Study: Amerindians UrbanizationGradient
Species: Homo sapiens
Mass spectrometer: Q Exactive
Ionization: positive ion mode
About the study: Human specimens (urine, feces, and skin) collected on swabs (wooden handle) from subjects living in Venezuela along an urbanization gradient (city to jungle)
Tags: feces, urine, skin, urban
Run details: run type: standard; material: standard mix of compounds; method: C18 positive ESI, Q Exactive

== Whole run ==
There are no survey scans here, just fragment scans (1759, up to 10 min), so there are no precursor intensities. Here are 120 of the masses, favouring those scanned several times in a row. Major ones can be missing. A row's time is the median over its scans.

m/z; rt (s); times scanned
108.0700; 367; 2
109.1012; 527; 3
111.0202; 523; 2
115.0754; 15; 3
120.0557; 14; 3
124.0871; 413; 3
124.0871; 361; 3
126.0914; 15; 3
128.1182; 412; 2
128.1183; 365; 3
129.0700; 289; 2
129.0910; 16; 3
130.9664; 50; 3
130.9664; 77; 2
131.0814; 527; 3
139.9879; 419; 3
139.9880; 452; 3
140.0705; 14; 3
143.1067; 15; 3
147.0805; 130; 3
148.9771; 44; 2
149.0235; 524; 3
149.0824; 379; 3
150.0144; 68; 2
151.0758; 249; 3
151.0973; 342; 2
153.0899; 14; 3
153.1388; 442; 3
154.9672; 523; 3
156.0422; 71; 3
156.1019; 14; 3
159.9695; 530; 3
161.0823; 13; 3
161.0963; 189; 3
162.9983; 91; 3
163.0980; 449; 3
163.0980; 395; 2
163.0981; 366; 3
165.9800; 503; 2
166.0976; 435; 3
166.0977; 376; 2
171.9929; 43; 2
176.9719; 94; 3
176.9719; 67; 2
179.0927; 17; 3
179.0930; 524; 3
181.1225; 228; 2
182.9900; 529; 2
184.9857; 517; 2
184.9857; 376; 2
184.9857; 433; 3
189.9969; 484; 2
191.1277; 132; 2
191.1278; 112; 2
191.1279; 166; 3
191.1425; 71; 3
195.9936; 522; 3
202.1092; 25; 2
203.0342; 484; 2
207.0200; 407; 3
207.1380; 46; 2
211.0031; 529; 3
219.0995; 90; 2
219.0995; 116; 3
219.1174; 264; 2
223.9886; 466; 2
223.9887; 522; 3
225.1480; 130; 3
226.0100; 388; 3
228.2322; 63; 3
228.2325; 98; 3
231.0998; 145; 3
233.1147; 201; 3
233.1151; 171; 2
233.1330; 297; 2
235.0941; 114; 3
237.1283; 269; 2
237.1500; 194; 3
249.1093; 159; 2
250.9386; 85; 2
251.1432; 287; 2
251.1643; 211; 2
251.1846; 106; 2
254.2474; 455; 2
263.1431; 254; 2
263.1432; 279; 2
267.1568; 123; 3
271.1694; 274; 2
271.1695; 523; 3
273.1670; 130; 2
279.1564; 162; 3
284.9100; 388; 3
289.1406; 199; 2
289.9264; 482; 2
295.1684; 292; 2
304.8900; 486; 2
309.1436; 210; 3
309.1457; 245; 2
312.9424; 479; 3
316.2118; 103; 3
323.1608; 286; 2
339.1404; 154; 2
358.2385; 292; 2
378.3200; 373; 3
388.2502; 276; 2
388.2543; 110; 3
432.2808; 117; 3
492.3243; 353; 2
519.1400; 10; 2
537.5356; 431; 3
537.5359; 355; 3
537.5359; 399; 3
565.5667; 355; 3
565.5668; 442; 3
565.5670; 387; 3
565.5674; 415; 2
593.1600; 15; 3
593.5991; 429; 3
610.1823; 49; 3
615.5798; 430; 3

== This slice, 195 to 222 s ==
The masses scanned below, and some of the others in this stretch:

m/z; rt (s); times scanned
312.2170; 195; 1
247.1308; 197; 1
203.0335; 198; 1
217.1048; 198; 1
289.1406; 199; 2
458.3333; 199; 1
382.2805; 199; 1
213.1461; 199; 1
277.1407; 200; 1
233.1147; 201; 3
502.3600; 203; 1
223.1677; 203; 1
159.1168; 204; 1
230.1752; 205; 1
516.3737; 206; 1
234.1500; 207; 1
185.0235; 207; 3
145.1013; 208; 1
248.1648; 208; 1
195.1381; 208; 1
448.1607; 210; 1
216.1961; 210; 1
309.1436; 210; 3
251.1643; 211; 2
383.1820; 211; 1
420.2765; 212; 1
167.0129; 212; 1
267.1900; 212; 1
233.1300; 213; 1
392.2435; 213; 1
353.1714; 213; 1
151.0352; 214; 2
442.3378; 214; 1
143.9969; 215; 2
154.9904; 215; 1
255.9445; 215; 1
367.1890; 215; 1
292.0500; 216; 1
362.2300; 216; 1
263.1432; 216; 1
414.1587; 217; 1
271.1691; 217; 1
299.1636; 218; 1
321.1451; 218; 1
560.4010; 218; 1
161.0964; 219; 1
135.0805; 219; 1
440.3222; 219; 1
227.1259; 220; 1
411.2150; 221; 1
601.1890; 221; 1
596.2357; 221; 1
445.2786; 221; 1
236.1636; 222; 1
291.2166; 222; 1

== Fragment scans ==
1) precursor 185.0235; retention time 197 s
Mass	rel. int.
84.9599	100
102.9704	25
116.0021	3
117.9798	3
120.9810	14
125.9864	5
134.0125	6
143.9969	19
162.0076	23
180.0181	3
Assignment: Likely calcium adduct ion: CaC5H9N2O3+. (p = 0.93)

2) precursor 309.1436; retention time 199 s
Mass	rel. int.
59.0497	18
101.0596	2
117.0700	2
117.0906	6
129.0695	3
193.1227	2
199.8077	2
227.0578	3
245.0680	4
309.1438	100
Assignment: Small ions: 129.0695 C10H9+, 117.0700 C9H9+, 59.0497 C3H7O+. Candidate ion formulas, none certain: C15H21N2O5+, score 0.26. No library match.

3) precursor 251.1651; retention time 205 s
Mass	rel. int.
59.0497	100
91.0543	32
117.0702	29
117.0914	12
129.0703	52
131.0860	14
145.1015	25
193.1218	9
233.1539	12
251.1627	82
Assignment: Neutral losses: H2O to 233.1539. Candidate ion formulas, none certain: C15H23O3+, score 0.84. Assuming C15H23O3+: fragment formulas: 233.1539 C15H21O2+, 193.1218 C12H17O2+, 145.1015 C11H13+, 131.0860 C10H11+, 129.0703 C10H9+, 117.0914 C6H13O2+, 117.0702 C9H9+, 91.0543 C7H7+, 59.0497 C3H7O+. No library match.

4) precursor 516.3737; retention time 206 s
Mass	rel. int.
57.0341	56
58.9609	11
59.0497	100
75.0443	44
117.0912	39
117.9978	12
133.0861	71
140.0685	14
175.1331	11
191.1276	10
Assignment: C24H54NO10+; most likely C24H50O10 as [M+NH4]+. No structure assigned. (p = 0.93). Likely class: Organooxygen compounds.
Peak assignments:
  57.0341 C3H5O+
  59.0497 C3H7O+
  75.0443 C3H7O2+
  117.0912 C6H13O2+
  133.0861 C6H13O3+
  175.1331 C9H19O3+
  191.1276 C9H19O4+
Structure candidates for C24H50O10 [M+NH4]+, most likely first:
  10% CC(CO)OCC(C)OCC(C)OCC(C)OCC(C)OCC(C)OCCOCCOCCO (in silico)
  5% CC(O)COC(C)COC(C)COC(C)COC(C)COC(C)COC(C)COC(CO)CO (in silico)
  85% not listed

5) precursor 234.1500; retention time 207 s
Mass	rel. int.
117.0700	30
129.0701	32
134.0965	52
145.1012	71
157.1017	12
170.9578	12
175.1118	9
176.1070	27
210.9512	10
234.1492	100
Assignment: Composition C14H20NO2+; not identified further. (p = 0.96).
Peak assignments:
  117.0700 C9H9+
  129.0701 C10H9+
  134.0965 C9H12N+
  145.1012 C11H13+ (C3H7NO2 lost)
  157.1017 C12H13+ (C2H7NO2 lost)
  175.1118 C12H15O+ (C2H5NO lost)
  176.1070 C11H14NO+ (C3H6O lost)
  234.1492 C14H20NO2+ precursor

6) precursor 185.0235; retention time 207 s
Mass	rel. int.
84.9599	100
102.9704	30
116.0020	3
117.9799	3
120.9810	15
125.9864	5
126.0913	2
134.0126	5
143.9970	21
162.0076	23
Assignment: Likely calcium adduct ion: CaC5H9N2O3+. (p = 0.93)

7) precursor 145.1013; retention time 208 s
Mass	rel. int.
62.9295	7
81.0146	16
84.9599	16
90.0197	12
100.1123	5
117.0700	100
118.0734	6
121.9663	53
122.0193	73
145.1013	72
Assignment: Composition C11H13+; not identified further. A better scan would help confirm this.

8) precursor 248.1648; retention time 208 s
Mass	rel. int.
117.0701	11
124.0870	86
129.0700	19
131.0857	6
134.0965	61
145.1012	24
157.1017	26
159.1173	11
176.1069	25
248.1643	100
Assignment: C15H22NO2+; most likely C15H21NO2 as [M+H]+. No structure assigned. (p = 0.71).
Peak assignments:
  117.0701 C9H9+
  129.0700 C10H9+
  131.0857 C10H11+
  134.0965 C9H12N+
  145.1012 C11H13+
  157.1017 C12H13+ (C3H9NO2 lost)
  159.1173 C12H15+ (C3H7NO2 lost)
  176.1069 C11H14NO+ (C4H8O lost)
  248.1643 C15H22NO2+ precursor

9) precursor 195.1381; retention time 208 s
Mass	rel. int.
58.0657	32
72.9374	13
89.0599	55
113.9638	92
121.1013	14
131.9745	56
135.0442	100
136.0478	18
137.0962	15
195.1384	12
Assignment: Composition C12H19O2+; not identified further. A better scan would help confirm this. Much of the strong signal is not assigned to this ion.

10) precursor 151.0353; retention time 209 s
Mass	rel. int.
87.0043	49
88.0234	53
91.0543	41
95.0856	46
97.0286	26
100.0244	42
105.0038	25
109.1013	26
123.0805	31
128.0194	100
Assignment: Small ions: 97.0286 C5H5O2+. Formula: undetermined. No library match.

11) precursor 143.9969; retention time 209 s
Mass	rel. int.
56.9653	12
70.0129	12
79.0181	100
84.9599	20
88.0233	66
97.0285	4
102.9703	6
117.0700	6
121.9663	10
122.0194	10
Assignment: Small ions: 79.0181 C5H3O+. Formula: undetermined. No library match.

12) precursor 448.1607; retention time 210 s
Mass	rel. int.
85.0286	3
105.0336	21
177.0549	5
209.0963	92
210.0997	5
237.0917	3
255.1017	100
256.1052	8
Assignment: [M+NH4]+ of C22H22O9; probably Ketoprofen glucuronide, CC(C(=O)OC1OC(C(=O)O)C(O)C(O)C1O)c1cccc(C(=O)c2ccccc2)c1 or a near isomer. (p = 0.75). Likely class: Benzene and substituted derivatives.
Peak assignments:
  105.0336 C7H5O+
  177.0549 C10H9O3+
  209.0963 C15H13O+
  255.1017 C16H15O3+

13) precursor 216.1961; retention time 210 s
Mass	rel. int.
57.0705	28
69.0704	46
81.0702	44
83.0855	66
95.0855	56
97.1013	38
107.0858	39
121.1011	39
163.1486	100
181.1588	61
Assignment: Composition C12H26NO2+; not identified further. (p = 1.00).
Peak assignments:
  57.0705 C4H9+
  69.0704 C5H9+
  81.0702 C6H9+
  83.0855 C6H11+
  95.0855 C7H11+
  97.1013 C7H13+
  107.0858 C8H11+
  121.1011 C9H13+
  163.1486 C12H19+ (2 H2O + NH3 lost)
  181.1588 C12H21O+ (H2O + NH3 lost)

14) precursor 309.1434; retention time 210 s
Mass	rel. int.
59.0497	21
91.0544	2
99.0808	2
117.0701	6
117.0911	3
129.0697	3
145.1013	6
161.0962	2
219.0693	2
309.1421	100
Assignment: Small ions: 145.1013 C11H13+, 129.0697 C10H9+, 117.0911 C6H13O2+, 117.0701 C9H9+, 99.0808 C6H11O+, 91.0544 C7H7+, 59.0497 C3H7O+. Candidate ion formulas, none certain: C15H21N2O5+, score 0.25. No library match.

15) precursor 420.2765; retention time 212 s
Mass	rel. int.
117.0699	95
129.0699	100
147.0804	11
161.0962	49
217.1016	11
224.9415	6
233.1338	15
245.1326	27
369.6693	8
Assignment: Small ions: 129.0699 C10H9+, 117.0699 C9H9+. Candidate ion formulas, none certain: C24H38NO5+, score 0.12. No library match.

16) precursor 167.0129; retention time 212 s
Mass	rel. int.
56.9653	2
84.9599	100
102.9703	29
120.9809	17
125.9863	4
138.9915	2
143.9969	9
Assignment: Likely inorganic or metal-containing ion. (p = 0.80)

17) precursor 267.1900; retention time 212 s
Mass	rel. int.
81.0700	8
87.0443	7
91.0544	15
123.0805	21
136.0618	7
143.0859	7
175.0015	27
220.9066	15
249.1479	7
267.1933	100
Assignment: Small ions: 91.0544 C7H7+, 81.0700 C6H9+. Formula: undetermined. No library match.

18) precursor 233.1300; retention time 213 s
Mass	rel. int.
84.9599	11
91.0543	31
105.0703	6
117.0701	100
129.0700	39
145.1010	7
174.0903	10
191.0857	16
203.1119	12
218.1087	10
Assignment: Possibly a dimer of the ion at 117.0701. Small ions: 145.1010 C11H13+, 129.0700 C10H9+, 117.0701 C9H9+, 105.0703 C8H9+, 91.0543 C7H7+. Candidate ion formulas, none certain: C11H22O3P+, score 0.10. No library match.

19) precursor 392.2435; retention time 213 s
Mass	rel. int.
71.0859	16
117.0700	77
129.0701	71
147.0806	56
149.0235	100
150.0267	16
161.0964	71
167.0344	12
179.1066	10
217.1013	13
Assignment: Ion formula probably C22H34NO5+. (p = 0.84).
Peak assignments:
  71.0859 C5H11+
  117.0700 C9H9+
  129.0701 C10H9+
  147.0806 C10H11O+
  149.0235 C8H5O3+
  161.0964 C11H13O+
  167.0344 C8H7O4+
  179.1066 C11H15O2+

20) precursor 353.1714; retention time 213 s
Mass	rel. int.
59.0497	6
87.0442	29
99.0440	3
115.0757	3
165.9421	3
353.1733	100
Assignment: Tentatively COc1ccc(NC(C)=O)cc1N(CCOC(C)=O)CCOC(C)=O (C17H24N2O6, [M+H]+). (p = 0.53).
Peak assignments:
  59.0497 C3H7O+
  87.0442 C4H7O2+
  99.0440 C5H7O2+
  115.0757 C6H11O2+
  353.1733 C17H25N2O6+ precursor
Structure candidates for C17H24N2O6 [M+H]+, most likely first:
  53% COc1ccc(NC(C)=O)cc1N(CCOC(C)=O)CCOC(C)=O
  5% CCCNC(=O)NC(=O)COC(=O)CCCOc1ccc(OC)cc1
  42% not listed

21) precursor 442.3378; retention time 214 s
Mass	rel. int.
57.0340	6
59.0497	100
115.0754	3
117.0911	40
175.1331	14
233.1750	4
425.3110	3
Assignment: Likely PPG (7), CC(O)COC(C)COC(C)COC(C)COC(C)COC(C)COC(C)CO (C21H44O8, [M+NH4]+). (p = 0.86).
Peak assignments:
  57.0340 C3H5O+
  59.0497 C3H7O+
  117.0911 C6H13O2+
  175.1331 C9H19O3+
  233.1750 C12H25O4+
Structure candidates for C21H44O8 [M+NH4]+, most likely first:
  86% PPG (7), CC(O)COC(C)COC(C)COC(C)COC(C)COC(C)COC(C)CO
  3% CC(O)COCC(C)OCC(C)OCC(C)OCC(C)OCC(C)OCC(C)O
  11% not listed

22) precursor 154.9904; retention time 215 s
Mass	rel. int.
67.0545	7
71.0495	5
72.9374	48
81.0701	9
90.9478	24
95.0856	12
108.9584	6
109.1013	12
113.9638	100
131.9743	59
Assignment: Likely inorganic or metal-containing ion. (p = 0.80)

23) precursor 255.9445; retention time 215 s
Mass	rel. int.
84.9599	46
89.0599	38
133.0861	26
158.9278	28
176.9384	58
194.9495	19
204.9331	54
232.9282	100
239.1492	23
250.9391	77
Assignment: Likely inorganic or metal-containing ion. (p = 0.80)

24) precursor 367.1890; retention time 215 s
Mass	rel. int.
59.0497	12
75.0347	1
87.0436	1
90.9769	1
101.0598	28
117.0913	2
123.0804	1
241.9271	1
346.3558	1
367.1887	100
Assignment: Small ions: 117.0913 C6H13O2+, 101.0598 C5H9O2+, 59.0497 C3H7O+. Candidate ion formulas, none certain: C23H27O4+, score 0.22. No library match.

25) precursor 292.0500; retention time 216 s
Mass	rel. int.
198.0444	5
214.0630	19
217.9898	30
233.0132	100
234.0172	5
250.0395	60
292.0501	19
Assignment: C12H16Cl2NO3+; most likely C12H15Cl2NO3 as [M+H]+. No structure assigned. (p = 0.78).
Peak assignments:
  214.0630 C10H13ClNO2+ (C2H3ClO lost)
  217.9898 C9H8Cl2O2+•
  233.0132 C10H11Cl2O2+ (C2H5NO lost)
  250.0395 C10H14Cl2NO2+ (C2H2O lost)
  292.0501 C12H16Cl2NO3+ precursor

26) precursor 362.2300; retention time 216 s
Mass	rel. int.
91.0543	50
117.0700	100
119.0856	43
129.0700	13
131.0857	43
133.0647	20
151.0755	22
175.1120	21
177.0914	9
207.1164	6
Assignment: Small ions: 131.0857 C10H11+, 129.0700 C10H9+, 119.0856 C9H11+, 117.0700 C9H9+, 91.0543 C7H7+. Candidate ion formulas, none certain: C19H33NNaO4+, score 0.08. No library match.

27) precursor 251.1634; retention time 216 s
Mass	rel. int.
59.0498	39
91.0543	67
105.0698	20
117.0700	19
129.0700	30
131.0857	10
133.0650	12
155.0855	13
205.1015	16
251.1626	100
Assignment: Candidate ion formulas, none certain: C15H23O3+, score 0.77. Assuming C15H23O3+: fragments: 155.0855 C12H11+, 133.0650 C9H9O+, 131.0857 C10H11+, 129.0700 C10H9+, 117.0700 C9H9+, 105.0698 C8H9+, 91.0543 C7H7+, 59.0498 C3H7O+. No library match.

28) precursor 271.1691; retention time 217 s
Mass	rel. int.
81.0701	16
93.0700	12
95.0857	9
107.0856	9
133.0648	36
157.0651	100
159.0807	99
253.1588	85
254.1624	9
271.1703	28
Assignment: Composition C18H23O2+; not identified further. (p = 1.00).
Peak assignments:
  81.0701 C6H9+
  93.0700 C7H9+
  95.0857 C7H11+
  107.0856 C8H11+
  133.0648 C9H9O+
  157.0651 C11H9O+
  159.0807 C11H11O+
  253.1588 C18H21O+ (H2O lost)
  271.1703 C18H23O2+ precursor

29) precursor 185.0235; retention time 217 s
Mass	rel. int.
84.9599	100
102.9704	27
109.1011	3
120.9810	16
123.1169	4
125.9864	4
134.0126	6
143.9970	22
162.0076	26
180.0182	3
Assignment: Likely calcium adduct ion: CaC5H9N2O3+. (p = 0.93)

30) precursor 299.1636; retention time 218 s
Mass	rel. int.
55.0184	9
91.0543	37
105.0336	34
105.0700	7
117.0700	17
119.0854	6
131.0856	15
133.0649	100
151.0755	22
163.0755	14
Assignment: C19H23O3+; most likely C19H22O3 as [M+H]+. No structure assigned. (p = 0.79).
Peak assignments:
  55.0184 C3H3O+
  91.0543 C7H7+
  105.0336 C7H5O+
  105.0700 C8H9+
  117.0700 C9H9+
  119.0854 C9H11+
  131.0856 C10H11+
  133.0649 C9H9O+
  151.0755 C9H11O2+
  163.0755 C10H11O2+

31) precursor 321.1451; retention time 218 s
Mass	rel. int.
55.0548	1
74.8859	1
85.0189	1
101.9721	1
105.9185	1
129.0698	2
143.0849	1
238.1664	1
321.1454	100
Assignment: Appears at about the same time as scan 30, and together they fit one molecule, C19H22O3, as [M+H]+ there and [M+Na]+ here. That would make the ion C19H22NaO3+.

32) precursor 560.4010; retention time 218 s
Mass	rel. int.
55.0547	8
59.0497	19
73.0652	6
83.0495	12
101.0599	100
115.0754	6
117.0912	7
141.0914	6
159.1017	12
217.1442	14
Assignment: C26H58NO11+; most likely C26H54O11 as [M+NH4]+. No structure assigned. (p = 0.93).
Peak assignments:
  55.0547 C4H7+
  59.0497 C3H7O+
  73.0652 C4H9O+
  83.0495 C5H7O+
  101.0599 C5H9O2+
  115.0754 C6H11O2+
  117.0912 C6H13O2+
  141.0914 C8H13O2+
  159.1017 C8H15O3+
  217.1442 C11H21O4+

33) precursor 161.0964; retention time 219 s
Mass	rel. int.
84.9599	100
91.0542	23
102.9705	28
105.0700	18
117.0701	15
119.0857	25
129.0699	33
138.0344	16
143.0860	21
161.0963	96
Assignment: Composition C11H13O+; not identified further.

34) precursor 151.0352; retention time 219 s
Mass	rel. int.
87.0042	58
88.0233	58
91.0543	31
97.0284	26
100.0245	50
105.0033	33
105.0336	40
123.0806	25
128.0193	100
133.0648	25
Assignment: Likely magnesium adduct ion: MgC5H7N2O2+. (p = 0.64)

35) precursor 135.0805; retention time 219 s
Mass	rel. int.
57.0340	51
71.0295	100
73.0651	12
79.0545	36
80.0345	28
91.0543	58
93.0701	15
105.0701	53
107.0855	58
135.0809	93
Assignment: Composition C9H11O+; not identified further. Possibly formed in the source. (p = 0.98).
Peak assignments:
  57.0340 C3H5O+ (C6H6 lost)
  79.0545 C6H7+ (C3H4O lost)
  91.0543 C7H7+ (C2H4O lost)
  93.0701 C7H9+ (C2H2O lost)
  105.0701 C8H9+ (CH2O lost)
  107.0855 C8H11+ (CO lost)
  135.0809 C9H11O+ precursor

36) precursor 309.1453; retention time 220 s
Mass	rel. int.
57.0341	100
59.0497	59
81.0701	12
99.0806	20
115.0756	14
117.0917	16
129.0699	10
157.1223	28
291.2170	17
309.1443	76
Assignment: Small ions: 129.0699 C10H9+, 117.0917 C6H13O2+, 115.0756 C6H11O2+, 99.0806 C6H11O+, 81.0701 C6H9+, 59.0497 C3H7O+, 57.0341 C3H5O+. Candidate ion formulas, none certain: C15H21N2O5+, score 0.30; C13H26O6P+, score 0.12. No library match.

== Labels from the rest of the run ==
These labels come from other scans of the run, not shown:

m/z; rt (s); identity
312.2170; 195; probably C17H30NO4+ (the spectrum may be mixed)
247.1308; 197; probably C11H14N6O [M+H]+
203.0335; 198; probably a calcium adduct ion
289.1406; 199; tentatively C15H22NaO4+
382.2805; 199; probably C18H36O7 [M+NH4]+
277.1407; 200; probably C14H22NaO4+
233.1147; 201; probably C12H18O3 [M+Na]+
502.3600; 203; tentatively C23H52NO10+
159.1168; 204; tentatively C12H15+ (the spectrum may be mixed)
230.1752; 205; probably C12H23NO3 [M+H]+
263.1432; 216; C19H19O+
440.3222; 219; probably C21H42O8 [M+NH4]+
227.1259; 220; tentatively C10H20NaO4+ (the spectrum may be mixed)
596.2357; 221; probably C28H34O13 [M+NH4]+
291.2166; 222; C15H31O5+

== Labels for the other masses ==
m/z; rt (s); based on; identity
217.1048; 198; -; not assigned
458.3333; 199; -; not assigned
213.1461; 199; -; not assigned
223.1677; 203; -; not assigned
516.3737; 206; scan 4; probably C24H50O10 [M+NH4]+
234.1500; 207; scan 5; C14H20NO2+
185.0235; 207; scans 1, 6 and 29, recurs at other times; probably a calcium adduct ion (perhaps background, or a peak's tail)
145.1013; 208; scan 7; probably C11H13+
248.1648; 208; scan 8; probably C15H21NO2 [M+H]+
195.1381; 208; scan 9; probably C12H19O2+ (the spectrum may be mixed)
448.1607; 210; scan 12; likely Ketoprofen glucuronide or an isomer, C22H22O9 [M+NH4]+
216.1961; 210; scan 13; C12H26NO2+
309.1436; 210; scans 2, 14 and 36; not assigned
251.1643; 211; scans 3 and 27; not assigned
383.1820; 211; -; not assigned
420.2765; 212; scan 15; not assigned
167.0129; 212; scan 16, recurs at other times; probably an inorganic or metal-containing ion (perhaps background, or a peak's tail)
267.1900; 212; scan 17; not assigned
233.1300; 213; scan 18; not assigned
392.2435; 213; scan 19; tentatively C22H34NO5+
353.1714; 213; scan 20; tentatively COc1ccc(NC(C)=O)cc1N(CCOC(C)=O)CCOC(C)=O, C17H24N2O6 [M+H]+
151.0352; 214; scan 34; probably a magnesium adduct ion
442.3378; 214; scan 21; likely PPG (7), C21H44O8 [M+NH4]+, usually a lab contaminant
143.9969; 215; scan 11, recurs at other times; not assigned (perhaps background, or a peak's tail)
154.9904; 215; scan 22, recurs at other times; probably an inorganic or metal-containing ion (perhaps background, or a peak's tail)
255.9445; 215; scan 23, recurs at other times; probably an inorganic or metal-containing ion (perhaps background, or a peak's tail)
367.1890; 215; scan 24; not assigned
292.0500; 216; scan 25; probably C12H15Cl2NO3 [M+H]+
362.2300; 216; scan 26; not assigned
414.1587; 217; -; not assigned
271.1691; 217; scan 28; C18H23O2+
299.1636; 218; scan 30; probably C19H22O3 [M+H]+
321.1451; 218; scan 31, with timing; probably [M+Na]+ of the molecule that gives 299.1636 (C19H22O3)
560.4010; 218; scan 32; probably C26H54O11 [M+NH4]+
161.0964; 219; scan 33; probably C11H13O+
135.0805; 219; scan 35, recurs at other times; C9H11O+ (perhaps background, or a peak's tail)
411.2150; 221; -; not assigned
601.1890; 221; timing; probably [M+Na]+ of the molecule that gives 596.2357 (C28H34O13)
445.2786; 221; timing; probably [M+Na]+ of the molecule that gives 440.3222 (C21H42O8)
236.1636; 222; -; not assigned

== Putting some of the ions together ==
- At 218 s, 2 masses probably come from one molecule, C19H22O3: 299.1636 [M+H]+ and 321.1451 [M+Na]+.
- At 219 s, 2 masses probably come from one molecule, C21H42O8: 440.3222 [M+NH4]+ and 445.2786 [M+Na]+.
- At 221 s, 2 masses probably come from one molecule, C28H34O13: 596.2357 [M+NH4]+ and 601.1890 [M+Na]+.